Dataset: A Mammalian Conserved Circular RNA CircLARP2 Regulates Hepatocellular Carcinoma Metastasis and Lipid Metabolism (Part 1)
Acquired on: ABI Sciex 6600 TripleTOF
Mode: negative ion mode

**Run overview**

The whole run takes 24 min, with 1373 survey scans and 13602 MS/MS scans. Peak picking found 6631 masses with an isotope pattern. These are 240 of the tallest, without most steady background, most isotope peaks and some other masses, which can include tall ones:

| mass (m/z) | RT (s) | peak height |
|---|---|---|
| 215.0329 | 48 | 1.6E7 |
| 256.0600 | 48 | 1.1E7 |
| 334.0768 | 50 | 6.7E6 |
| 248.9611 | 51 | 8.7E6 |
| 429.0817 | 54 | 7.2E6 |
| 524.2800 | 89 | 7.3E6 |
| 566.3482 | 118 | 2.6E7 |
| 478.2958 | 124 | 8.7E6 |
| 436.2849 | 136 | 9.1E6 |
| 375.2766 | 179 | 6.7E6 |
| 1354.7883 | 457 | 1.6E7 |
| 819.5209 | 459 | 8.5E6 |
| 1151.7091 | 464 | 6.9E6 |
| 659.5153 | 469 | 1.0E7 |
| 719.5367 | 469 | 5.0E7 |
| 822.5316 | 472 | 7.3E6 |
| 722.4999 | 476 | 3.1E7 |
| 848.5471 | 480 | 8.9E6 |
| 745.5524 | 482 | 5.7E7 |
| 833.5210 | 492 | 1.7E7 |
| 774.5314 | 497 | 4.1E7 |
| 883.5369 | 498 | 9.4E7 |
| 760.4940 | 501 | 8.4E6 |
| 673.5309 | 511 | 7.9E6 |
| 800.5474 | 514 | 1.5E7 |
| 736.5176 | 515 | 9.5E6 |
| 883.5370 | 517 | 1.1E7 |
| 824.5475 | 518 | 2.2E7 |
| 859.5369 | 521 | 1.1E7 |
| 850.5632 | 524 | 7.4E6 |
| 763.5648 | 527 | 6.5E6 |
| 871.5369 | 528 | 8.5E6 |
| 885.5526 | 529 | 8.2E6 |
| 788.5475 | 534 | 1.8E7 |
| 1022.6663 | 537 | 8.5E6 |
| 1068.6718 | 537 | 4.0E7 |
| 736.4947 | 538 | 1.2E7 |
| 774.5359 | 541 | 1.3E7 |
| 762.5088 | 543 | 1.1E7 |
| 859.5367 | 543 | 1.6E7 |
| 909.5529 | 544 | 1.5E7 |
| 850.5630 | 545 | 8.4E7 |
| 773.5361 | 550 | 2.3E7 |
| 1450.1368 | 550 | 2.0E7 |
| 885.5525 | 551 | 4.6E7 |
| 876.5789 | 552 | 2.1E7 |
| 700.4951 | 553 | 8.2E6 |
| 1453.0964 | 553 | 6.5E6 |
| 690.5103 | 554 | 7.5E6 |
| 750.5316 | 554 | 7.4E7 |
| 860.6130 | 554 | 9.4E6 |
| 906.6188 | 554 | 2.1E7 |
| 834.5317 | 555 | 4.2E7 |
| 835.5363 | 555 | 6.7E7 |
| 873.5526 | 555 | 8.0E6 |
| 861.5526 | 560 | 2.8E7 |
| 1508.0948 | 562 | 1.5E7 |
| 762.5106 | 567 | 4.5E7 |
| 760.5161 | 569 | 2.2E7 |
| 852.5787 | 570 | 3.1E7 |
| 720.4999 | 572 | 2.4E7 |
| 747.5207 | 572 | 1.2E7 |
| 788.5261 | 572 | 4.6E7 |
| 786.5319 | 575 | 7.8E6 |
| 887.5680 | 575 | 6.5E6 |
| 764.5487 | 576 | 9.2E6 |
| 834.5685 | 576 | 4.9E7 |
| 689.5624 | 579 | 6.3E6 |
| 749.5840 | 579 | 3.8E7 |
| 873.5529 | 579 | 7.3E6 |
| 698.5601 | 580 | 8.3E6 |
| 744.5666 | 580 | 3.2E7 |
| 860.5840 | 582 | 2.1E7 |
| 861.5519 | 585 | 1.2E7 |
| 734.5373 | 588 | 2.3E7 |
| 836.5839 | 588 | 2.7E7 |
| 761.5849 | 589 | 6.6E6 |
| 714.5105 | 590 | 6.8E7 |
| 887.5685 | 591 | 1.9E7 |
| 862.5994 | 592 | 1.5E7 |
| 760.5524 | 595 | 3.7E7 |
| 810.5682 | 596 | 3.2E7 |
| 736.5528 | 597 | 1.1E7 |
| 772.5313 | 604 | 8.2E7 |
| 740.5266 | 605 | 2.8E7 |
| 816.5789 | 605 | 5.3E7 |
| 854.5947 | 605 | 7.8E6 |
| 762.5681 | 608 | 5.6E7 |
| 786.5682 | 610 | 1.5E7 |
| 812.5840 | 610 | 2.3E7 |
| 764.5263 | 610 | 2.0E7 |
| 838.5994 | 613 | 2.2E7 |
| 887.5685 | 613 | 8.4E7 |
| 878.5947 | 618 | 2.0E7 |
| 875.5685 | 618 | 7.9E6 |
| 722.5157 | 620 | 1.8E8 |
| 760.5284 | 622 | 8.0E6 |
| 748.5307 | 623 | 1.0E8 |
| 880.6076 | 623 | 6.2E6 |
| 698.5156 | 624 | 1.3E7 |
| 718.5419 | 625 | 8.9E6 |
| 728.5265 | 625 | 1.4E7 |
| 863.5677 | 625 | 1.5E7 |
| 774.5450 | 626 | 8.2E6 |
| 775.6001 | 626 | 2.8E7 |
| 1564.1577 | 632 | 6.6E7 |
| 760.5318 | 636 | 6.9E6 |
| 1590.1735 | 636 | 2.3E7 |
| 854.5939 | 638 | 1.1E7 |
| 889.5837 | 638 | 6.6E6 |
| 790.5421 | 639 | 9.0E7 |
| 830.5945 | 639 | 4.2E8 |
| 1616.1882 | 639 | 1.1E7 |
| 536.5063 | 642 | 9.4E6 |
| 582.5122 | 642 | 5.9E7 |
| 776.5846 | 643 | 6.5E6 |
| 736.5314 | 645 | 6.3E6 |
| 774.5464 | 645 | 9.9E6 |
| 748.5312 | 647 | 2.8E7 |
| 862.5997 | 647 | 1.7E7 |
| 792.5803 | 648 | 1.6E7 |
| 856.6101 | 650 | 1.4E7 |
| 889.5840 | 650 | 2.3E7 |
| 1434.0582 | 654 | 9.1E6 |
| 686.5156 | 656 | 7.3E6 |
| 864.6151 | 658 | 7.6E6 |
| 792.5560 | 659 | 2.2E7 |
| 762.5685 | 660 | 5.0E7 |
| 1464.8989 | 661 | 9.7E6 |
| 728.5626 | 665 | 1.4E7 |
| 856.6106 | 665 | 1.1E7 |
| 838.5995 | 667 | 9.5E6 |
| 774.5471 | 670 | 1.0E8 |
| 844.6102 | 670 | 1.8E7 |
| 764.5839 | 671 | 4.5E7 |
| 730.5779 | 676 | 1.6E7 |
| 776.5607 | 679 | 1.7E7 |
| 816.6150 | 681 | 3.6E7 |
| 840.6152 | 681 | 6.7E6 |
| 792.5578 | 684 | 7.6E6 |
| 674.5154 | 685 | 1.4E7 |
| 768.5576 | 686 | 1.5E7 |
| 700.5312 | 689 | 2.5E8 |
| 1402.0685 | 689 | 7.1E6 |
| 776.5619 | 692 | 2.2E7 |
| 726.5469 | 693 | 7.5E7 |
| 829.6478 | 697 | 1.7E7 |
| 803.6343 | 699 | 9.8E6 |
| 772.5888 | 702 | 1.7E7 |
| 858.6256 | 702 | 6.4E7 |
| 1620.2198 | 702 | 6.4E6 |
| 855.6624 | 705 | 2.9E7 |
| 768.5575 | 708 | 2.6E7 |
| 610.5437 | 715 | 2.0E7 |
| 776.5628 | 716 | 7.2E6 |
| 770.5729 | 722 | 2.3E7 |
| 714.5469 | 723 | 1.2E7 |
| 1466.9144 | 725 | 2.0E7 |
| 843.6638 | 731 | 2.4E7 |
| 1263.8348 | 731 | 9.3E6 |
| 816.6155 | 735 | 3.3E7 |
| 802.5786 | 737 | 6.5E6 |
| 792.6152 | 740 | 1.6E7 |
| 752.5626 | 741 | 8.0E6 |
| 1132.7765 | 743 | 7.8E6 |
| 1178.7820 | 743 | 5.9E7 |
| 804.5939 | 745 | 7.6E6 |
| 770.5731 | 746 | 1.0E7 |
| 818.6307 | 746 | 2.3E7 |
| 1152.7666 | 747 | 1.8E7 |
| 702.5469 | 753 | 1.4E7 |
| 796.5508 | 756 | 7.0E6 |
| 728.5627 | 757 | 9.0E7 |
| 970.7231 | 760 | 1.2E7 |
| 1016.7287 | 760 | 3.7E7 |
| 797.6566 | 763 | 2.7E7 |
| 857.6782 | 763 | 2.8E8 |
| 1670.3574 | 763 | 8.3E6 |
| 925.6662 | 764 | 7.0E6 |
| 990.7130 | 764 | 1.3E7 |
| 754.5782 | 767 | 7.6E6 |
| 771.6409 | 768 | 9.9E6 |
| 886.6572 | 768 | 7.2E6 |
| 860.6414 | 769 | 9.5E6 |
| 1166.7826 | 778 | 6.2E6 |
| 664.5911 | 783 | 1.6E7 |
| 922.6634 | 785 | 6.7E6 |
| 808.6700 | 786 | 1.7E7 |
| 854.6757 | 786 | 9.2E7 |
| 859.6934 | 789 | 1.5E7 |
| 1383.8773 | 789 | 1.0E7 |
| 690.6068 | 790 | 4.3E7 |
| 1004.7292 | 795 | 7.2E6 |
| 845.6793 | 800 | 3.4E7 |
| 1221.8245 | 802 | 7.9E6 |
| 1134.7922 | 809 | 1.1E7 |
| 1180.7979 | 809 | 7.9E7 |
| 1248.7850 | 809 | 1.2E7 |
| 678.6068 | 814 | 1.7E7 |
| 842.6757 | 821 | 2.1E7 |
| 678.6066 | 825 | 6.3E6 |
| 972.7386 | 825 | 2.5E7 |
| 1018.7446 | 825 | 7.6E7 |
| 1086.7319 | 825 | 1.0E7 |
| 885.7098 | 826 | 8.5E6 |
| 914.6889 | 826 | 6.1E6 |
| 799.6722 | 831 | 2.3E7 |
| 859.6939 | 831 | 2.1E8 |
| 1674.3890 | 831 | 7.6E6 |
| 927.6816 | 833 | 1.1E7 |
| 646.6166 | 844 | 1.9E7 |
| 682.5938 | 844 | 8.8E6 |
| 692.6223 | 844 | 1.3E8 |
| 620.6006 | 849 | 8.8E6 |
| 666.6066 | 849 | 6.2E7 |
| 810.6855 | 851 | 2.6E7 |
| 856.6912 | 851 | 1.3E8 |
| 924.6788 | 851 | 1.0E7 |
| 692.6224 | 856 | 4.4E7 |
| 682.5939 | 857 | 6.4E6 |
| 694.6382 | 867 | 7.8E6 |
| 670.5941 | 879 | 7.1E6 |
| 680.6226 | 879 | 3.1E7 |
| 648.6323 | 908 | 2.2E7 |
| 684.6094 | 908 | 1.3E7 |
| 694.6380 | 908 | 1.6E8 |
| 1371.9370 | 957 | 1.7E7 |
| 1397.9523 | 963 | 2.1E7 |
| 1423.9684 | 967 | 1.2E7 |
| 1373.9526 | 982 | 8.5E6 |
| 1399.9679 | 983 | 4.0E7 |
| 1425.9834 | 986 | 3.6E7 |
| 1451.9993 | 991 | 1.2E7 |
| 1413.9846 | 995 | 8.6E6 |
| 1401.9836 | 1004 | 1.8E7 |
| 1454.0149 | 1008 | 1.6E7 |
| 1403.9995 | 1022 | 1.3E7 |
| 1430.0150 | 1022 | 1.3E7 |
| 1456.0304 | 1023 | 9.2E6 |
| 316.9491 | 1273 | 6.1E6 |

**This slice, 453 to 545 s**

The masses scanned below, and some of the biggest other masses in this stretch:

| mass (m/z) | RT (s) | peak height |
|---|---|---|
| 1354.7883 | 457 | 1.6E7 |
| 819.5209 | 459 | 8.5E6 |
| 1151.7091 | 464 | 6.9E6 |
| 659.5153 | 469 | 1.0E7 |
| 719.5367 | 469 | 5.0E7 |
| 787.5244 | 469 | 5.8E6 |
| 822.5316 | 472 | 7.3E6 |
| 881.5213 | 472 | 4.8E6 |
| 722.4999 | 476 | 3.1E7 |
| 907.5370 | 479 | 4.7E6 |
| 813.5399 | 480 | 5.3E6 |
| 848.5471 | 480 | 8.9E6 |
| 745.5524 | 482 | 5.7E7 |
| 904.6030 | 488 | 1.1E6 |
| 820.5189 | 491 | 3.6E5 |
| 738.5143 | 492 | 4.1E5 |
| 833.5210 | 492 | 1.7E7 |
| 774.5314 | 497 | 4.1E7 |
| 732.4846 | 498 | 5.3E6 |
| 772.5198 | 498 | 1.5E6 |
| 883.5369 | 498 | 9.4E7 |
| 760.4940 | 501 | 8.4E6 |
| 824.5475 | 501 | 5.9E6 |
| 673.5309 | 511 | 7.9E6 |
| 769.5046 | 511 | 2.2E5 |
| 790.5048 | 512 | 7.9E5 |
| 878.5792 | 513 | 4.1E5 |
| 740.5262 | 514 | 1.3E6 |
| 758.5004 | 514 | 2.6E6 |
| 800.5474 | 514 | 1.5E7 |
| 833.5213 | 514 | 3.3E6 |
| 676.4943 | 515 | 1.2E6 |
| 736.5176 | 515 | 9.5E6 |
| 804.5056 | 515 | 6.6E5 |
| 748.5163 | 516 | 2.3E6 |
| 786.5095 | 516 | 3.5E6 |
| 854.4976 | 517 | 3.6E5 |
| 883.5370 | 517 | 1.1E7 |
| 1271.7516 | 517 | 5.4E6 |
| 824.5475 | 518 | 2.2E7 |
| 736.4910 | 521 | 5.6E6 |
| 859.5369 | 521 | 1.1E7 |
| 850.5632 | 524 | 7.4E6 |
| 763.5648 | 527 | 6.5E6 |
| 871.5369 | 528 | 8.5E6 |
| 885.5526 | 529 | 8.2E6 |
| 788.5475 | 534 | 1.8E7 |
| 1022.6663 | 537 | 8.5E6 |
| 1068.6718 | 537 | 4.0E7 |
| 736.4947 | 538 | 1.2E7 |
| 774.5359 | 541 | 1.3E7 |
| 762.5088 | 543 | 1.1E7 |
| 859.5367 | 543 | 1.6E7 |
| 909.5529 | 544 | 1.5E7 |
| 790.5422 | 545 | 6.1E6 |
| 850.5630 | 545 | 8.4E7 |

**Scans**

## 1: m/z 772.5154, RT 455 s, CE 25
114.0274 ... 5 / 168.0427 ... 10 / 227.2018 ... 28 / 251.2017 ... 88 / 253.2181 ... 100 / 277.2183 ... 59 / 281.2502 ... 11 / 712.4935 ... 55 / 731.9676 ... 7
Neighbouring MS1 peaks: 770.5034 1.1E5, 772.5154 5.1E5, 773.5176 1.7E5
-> PC 16:1_16:2, C40H74NO8P, [M+HCOO]-; phosphatidylcholine by its class-specific fragments.
Peaks:
168.0427 C4H11NO4P-
227.2018 C14H27O2-
251.2017 C16H27O2-
253.2181 C16H29O2-
277.2183 C18H29O2-
281.2502 C18H33O2-
712.4935 C39H71NO8P-

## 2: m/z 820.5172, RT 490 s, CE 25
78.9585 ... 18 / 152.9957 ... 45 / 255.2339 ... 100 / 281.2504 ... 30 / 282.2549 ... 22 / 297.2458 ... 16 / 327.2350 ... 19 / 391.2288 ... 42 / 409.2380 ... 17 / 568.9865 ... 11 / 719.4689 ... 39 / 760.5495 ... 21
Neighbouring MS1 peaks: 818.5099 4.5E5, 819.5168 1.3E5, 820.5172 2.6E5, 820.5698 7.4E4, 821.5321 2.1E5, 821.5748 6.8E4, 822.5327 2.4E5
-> A weak lead: PE 38:7, C43H72NO8P, [M+CH3COO]-. This ion alone may not settle the call. (p = 0.67).
Peaks:
78.9585 O3P-
152.9957 C3H6O5P-
255.2339 C16H31O2-
281.2504 C18H33O2-
391.2288 C26H31O3-
409.2380 C19H38O7P-
719.4689 C41H68O8P-

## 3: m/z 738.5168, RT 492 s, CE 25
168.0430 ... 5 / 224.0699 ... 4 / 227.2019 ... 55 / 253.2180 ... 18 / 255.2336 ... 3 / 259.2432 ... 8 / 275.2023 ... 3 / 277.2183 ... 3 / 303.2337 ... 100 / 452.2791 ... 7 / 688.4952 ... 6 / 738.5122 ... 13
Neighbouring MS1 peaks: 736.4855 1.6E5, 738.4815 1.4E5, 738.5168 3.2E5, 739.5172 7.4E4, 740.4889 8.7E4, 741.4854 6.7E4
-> Ranked ion formulas (unconfirmed): C41H72NO10- 0.38.

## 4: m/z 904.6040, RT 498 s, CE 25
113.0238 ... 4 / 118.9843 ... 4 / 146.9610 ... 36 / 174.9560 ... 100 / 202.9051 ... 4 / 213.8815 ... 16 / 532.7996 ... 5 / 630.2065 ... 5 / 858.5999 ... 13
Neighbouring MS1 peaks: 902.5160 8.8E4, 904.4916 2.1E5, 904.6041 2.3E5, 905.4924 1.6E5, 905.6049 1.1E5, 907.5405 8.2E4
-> Ion formula C47H86NO15-; adduct and structure open. This scan alone may not settle the call. Some main peaks are unassigned, so the spectrum may be mixed.

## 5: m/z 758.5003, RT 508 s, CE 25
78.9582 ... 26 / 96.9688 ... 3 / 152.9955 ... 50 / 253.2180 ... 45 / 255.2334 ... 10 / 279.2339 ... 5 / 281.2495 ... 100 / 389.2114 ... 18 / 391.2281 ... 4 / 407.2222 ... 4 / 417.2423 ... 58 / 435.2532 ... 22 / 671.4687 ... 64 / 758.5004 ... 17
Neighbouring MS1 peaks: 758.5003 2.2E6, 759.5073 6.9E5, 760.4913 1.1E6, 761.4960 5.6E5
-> Best ion formula, uncertain: C38H74NNaO10P-. This ion alone may not settle the call. (p = 0.83).
Peaks:
253.2180 C16H29O2-
255.2334 C16H31O2-
279.2339 C18H31O2-
281.2495 C18H33O2-
391.2281 C26H31O3-
417.2423 C21H38O6P-
435.2532 C21H40O7P-
671.4687 C37H68O8P-
758.5004 precursor

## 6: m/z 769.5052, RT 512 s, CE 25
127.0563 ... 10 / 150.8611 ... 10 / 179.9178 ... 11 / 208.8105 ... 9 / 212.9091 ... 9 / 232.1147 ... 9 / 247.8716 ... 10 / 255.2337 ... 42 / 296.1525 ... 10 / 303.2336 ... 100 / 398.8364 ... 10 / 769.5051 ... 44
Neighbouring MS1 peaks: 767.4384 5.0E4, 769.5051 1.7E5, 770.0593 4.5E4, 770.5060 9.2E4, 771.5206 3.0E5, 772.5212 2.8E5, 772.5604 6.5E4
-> Best ion formula, uncertain: C42H74O10P-.
Peaks:
127.0563 C10H7-
255.2337 C16H31O2-
303.2336 C20H31O2-
769.5051 precursor

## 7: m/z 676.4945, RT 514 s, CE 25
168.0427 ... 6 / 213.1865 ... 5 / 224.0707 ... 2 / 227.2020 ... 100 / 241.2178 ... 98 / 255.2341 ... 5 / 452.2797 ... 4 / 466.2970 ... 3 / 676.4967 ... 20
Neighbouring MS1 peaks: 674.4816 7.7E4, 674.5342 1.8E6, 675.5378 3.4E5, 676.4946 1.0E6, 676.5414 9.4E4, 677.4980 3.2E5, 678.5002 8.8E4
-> C36H71NO8P-; most likely C36H72NO8P as [M-H]-. No structure assigned. (p = 1.00).
Peaks:
168.0427 C4H11NO4P-
213.1865 C13H25O2-
227.2020 C14H27O2-
241.2178 C15H29O2-
255.2341 C16H31O2-
676.4967 precursor
Ranked candidates for C36H72NO8P [M-H]-:
0.13 CCCCCCCCCCCCCCC(=O)OC(COC(=O)CCCCCCCCCCCCC)COP(=O)(O)OCCN(C)C
0.12 CCCCCCCCCCCCCCC(=O)OCC(COP(=O)(O)OCCN(C)C)OC(=O)CCCCCCCCCCCCC
0.75 not listed

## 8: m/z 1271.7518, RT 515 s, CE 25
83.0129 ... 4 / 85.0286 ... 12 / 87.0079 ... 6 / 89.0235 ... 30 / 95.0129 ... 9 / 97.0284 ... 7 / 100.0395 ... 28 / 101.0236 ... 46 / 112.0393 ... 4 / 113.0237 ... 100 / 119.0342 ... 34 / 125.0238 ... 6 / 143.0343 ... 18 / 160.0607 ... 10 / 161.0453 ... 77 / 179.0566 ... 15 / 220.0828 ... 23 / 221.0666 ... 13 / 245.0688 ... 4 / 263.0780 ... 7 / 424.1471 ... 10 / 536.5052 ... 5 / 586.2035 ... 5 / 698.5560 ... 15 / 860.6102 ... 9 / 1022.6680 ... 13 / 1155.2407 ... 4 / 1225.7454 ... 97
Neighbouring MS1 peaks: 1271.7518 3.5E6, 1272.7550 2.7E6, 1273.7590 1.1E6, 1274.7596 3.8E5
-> Ion formula C61H111N2O25-; adduct and structure open.

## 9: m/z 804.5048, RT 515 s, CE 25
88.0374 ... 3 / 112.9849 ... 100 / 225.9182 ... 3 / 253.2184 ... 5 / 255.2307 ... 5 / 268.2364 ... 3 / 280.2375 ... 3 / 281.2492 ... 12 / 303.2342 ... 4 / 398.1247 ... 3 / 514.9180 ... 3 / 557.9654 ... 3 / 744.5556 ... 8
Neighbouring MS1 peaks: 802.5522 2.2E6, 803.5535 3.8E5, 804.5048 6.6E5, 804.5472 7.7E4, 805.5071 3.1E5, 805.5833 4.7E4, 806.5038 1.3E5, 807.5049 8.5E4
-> Best ion formula, uncertain: C41H75NO12P-. This ion alone may not settle the call. Some main peaks are unassigned, so the spectrum may be mixed.

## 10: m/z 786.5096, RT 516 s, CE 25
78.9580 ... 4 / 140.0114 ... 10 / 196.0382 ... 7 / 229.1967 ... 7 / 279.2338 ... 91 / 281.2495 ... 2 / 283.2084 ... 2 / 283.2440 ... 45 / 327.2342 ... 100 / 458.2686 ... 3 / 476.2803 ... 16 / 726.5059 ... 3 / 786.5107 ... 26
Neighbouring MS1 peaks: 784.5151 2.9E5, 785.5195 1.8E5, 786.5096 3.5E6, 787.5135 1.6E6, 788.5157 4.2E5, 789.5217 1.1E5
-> Level 3: PE 18:2_22:6 | C45H74NO8P | [M-H]-.
Peaks:
140.0114 C2H7NO4P-
196.0382 C5H11NO5P-
229.1967 C17H25-
279.2338 C18H31O2-
283.2440 C21H31-
327.2342 C22H31O2-
476.2803 C23H43NO7P-
786.5107 precursor

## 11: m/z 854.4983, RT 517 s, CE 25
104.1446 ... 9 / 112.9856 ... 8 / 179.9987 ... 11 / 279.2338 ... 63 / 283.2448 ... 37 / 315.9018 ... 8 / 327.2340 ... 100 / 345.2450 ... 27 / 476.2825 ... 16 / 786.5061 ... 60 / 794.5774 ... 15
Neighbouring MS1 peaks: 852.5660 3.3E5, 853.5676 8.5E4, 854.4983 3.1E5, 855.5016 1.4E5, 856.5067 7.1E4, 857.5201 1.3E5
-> Elutes with scan 10, and together they fit one molecule, C45H74NO8P, as [M-H]- there and [M-H+HCOONa]- here. A weak lead: PE 40:8, C45H74NO8P, [M-H+HCOONa]-. This ion alone may not settle the call. (p = 0.64).
Peaks:
112.9856 C2H2NaO4-
279.2338 C18H31O2-
283.2448 C21H31-
327.2340 C22H31O2-
345.2450 C22H33O3-
476.2825 C30H38NO4-

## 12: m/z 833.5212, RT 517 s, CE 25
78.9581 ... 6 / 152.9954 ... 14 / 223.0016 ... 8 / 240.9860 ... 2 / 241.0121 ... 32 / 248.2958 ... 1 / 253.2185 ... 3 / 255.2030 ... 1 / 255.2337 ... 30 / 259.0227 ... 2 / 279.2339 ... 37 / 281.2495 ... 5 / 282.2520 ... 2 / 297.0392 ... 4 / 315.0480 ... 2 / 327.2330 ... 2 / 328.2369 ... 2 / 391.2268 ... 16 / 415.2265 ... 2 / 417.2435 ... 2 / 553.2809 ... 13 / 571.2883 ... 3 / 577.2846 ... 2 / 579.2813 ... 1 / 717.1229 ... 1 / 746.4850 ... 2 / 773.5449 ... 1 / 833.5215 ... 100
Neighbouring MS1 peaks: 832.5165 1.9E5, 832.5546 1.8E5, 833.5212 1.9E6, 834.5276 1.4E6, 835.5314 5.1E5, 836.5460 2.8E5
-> PI 16:0_18:2, C43H79O13P, [M-H]-; phosphatidylinositol by its class-specific fragments.
Peaks:
152.9954 C3H6O5P-
223.0016 C6H8O7P-
241.0121 C6H10O8P-
253.2185 C16H29O2-
255.2337 C16H31O2-
259.0227 C6H12O9P-
279.2339 C18H31O2-
281.2495 C18H33O2-
297.0392 C9H14O9P-
327.2330 C22H31O2-
391.2268 C19H36O6P-
415.2265 C21H36O6P-
553.2809 C25H46O11P-
833.5215 precursor

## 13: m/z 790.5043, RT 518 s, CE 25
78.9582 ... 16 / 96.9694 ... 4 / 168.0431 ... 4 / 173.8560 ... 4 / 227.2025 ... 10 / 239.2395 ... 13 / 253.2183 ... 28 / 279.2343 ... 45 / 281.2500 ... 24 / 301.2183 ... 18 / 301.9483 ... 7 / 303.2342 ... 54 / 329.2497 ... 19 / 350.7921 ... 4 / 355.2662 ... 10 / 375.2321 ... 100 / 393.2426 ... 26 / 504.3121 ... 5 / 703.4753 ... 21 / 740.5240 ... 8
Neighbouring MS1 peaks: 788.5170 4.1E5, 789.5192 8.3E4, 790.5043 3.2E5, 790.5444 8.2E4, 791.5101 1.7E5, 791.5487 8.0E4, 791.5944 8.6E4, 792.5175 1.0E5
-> [M-H]- of PS O-38:7, C44H74NO9P. (p = 0.97).
Peaks:
227.2025 C14H27O2-
239.2395 C16H31O-
253.2183 C16H29O2-
279.2343 C18H31O2-
281.2500 C18H33O2-
301.2183 C20H29O2-
303.2342 C20H31O2-
329.2497 C22H33O2-
355.2662 C24H35O2-
375.2321 C19H36O5P-
393.2426 C19H38O6P-
504.3121 C25H47NO7P-

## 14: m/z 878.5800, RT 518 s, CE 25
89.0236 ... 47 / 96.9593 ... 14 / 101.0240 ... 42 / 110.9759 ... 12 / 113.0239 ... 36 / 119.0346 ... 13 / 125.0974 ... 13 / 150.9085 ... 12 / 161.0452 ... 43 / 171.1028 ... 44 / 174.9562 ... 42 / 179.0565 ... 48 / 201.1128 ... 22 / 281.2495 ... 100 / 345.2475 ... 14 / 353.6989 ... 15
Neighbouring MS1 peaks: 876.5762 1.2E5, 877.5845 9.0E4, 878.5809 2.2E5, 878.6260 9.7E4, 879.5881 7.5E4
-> No confident match or formula.

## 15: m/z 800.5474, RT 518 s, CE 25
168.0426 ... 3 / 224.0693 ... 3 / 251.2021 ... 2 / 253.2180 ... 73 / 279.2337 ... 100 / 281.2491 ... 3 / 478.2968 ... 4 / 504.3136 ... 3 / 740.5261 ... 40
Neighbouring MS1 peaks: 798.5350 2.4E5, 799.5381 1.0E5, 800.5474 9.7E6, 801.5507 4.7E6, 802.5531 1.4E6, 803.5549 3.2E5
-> Lipid: PC 16:1_18:2 (C42H78NO8P, [M+HCOO]-).
Peaks:
253.2180 C16H29O2-
279.2337 C18H31O2-
740.5261 C41H75NO8P-

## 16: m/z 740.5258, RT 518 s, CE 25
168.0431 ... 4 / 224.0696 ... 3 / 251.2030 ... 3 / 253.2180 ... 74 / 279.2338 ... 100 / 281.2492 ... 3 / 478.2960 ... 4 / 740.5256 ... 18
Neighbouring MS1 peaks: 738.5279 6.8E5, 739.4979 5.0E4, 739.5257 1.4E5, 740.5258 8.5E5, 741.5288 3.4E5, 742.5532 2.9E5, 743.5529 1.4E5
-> Elutes with scan 15, whose fragments include this mass, so it may be a piece broken off in the ion source. Going by this scan only: Ion formula C41H75NO8P-; adduct and structure open. (p = 1.00). Class: Glycerophospholipids.
Peaks:
253.2180 C16H29O2-
279.2338 C18H31O2-
740.5256 precursor

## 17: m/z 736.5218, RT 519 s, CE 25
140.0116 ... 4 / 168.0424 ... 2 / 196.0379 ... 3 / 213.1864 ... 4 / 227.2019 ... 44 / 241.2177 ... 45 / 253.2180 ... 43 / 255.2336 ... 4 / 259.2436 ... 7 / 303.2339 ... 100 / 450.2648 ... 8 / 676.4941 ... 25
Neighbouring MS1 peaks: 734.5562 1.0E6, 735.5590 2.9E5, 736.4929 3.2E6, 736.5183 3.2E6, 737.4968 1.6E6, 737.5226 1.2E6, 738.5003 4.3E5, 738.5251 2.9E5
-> Ranked ion formulas (unconfirmed): C42H74NO7S- 0.16. The spectrum may be mixed.

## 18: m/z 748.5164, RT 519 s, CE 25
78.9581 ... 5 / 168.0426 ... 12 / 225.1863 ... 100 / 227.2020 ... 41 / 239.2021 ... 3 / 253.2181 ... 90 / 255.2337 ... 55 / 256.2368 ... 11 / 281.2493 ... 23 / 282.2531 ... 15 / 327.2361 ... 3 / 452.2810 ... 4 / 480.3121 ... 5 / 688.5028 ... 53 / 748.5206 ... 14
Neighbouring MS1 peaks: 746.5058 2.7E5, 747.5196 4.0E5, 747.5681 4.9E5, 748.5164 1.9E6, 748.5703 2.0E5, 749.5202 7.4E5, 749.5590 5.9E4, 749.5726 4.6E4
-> C39H75NO10P-; most likely C38H74NO8P as [M+HCOO]-. No structure assigned. (p = 0.98). Class: Glycerophospholipids.
Peaks:
168.0426 C4H11NO4P-
225.1863 C14H25O2-
227.2020 C14H27O2-
253.2181 C16H29O2-
255.2337 C16H31O2-
281.2493 C18H33O2-
480.3121 C23H47NO7P-
748.5206 precursor

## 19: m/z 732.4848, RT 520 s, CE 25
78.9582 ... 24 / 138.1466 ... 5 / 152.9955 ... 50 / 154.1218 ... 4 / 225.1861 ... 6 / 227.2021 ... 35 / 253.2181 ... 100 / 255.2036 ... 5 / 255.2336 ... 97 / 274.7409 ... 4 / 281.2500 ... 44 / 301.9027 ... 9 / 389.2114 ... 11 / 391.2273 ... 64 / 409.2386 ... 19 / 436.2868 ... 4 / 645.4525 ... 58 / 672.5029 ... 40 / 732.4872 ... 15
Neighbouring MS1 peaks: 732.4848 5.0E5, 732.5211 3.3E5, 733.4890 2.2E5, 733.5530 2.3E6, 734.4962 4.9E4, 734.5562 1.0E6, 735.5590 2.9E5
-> Level 3: PS 32:1 | C38H72NO10P | [M-H]-.
Peaks:
152.9955 C3H6O5P-
225.1861 C14H25O2-
227.2021 C14H27O2-
253.2181 C16H29O2-
255.2336 C16H31O2-
281.2500 C18H33O2-
389.2114 C19H34O6P-
391.2273 C19H36O6P-
409.2386 C22H36NO4P-•
645.4525 C35H66O8P-
732.4872 precursor

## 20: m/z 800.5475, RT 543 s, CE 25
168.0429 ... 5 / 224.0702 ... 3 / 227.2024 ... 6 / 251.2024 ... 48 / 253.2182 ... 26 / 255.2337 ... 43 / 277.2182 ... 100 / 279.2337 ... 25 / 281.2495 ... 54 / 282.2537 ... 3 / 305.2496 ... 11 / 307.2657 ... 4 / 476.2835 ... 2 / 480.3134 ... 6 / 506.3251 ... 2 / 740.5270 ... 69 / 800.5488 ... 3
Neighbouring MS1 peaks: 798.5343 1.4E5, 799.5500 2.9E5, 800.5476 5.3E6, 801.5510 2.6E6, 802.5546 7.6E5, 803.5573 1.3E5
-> Lipid: PC 34:3 (C42H78NO8P, [M+HCOO]-).
Peaks:
168.0429 C4H11NO4P-
227.2024 C14H27O2-
251.2024 C16H27O2-
253.2182 C16H29O2-
255.2337 C16H31O2-
277.2182 C18H29O2-
279.2337 C18H31O2-
281.2495 C18H33O2-
305.2496 C20H33O2-
307.2657 C20H35O2-
740.5270 C41H75NO8P-
800.5488 precursor

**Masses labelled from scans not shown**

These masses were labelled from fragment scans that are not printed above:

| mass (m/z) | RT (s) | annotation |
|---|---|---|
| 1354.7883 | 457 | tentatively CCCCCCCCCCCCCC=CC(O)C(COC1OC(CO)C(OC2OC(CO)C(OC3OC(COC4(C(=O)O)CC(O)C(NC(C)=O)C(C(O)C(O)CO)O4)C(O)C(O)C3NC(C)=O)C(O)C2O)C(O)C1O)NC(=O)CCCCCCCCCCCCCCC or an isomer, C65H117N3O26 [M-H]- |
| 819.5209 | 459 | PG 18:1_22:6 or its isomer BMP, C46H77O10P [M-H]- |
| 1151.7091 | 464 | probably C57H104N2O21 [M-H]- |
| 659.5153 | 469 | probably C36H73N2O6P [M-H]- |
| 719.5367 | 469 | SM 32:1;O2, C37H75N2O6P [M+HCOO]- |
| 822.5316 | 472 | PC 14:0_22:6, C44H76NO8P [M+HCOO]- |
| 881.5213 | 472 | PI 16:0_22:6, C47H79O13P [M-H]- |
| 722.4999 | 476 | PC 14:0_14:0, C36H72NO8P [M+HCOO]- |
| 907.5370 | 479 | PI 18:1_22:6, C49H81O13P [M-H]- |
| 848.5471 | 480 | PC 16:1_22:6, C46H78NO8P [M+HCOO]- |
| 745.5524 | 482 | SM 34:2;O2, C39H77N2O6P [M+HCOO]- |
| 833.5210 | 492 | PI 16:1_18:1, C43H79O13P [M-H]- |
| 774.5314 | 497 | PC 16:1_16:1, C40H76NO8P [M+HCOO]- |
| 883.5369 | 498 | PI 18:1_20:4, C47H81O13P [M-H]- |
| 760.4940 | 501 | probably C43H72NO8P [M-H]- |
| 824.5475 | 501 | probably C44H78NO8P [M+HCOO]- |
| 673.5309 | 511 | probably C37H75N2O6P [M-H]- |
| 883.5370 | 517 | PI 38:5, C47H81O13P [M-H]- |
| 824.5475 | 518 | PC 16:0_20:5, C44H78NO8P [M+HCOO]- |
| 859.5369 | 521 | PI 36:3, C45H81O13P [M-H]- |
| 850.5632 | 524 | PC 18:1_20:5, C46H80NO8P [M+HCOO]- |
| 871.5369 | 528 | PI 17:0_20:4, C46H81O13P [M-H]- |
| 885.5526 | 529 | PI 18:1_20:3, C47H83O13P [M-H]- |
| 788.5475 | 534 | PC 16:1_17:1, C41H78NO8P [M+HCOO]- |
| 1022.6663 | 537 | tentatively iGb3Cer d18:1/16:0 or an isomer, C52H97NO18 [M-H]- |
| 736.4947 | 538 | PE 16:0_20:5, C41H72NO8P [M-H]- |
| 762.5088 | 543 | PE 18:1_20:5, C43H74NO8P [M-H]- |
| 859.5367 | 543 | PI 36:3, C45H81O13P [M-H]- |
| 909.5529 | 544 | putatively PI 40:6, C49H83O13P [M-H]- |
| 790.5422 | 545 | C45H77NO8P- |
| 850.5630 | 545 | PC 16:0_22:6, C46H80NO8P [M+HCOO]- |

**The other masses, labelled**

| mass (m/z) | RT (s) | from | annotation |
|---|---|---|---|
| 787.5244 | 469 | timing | probably [M+HCOO+HCOONa]- of the molecule that gives 719.5367 (SM 32:1;O2) |
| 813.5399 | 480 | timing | probably [M+HCOO+HCOONa]- of the molecule that gives 745.5524 (SM 34:2;O2) |
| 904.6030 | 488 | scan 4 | probably C47H86NO15- (the spectrum may be mixed) |
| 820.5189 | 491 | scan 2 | tentatively PE 38:7, C43H72NO8P [M+CH3COO]- |
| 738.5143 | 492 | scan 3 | not assigned |
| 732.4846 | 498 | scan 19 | PS 32:1, C38H72NO10P [M-H]- |
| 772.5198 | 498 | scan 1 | PC 16:1_16:2, C40H74NO8P [M+HCOO]- |
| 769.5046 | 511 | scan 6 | tentatively C42H74O10P- |
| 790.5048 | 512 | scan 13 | PS O-38:7, C44H74NO9P [M-H]- |
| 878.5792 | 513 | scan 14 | not assigned |
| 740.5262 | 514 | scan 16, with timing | C41H75NO8P-, probably an in-source fragment of the molecule that gives 800.5474 (PC 16:1_18:2) |
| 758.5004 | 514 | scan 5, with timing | probably [M-H+CH3COONa]- of the molecule that gives 676.4943 (C36H72NO8P) |
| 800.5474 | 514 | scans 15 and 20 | PC 16:1_18:2, C42H78NO8P [M+HCOO]- |
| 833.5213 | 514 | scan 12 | PI 16:0_18:2, C43H79O13P [M-H]- |
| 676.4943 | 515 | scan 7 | probably C36H72NO8P [M-H]- |
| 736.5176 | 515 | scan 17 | not assigned |
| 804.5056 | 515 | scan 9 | tentatively C41H75NO12P- (the spectrum may be mixed) |
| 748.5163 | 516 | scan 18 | probably C38H74NO8P [M+HCOO]- |
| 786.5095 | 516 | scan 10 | PE 18:2_22:6, C45H74NO8P [M-H]- |
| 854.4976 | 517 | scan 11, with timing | probably [M-H+HCOONa]- of the molecule that gives 786.5095 (PE 18:2_22:6) |
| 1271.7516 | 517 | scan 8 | probably C61H111N2O25- |
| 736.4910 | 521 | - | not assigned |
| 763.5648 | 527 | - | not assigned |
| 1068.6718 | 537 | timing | probably [M+HCOO]- of the molecule that gives 1022.6663 (tentatively iGb3Cer d18:1/16:0 or an isomer) |
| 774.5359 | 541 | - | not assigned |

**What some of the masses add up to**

- At 469 s, 2 masses probably come from one molecule, SM 32:1;O2 (C37H75N2O6P): 719.5367 [M+HCOO]- and 787.5244 [M+HCOO+HCOONa]-.
- At 482 s, 2 masses probably come from one molecule, SM 34:2;O2 (C39H77N2O6P): 745.5524 [M+HCOO]- and 813.5399 [M+HCOO+HCOONa]-.
- At 514 s, 2 masses probably come from one molecule, PC 16:1_18:2 (C42H78NO8P): 800.5474 [M+HCOO]- and 740.5262 fragment.
- At 515 s, 2 masses probably come from one molecule, C36H72NO8P: 676.4943 [M-H]- and 758.5004 [M-H+CH3COONa]-.
- At 516 s, 2 masses probably come from one molecule, PE 18:2_22:6 (C45H74NO8P): 786.5095 [M-H]- and 854.4976 [M-H+HCOONa]-.
- At 537 s, 2 masses probably come from one molecule, tentatively iGb3Cer d18:1/16:0 or an isomer (C52H97NO18): 1022.6663 [M-H]- and 1068.6718 [M+HCOO]-.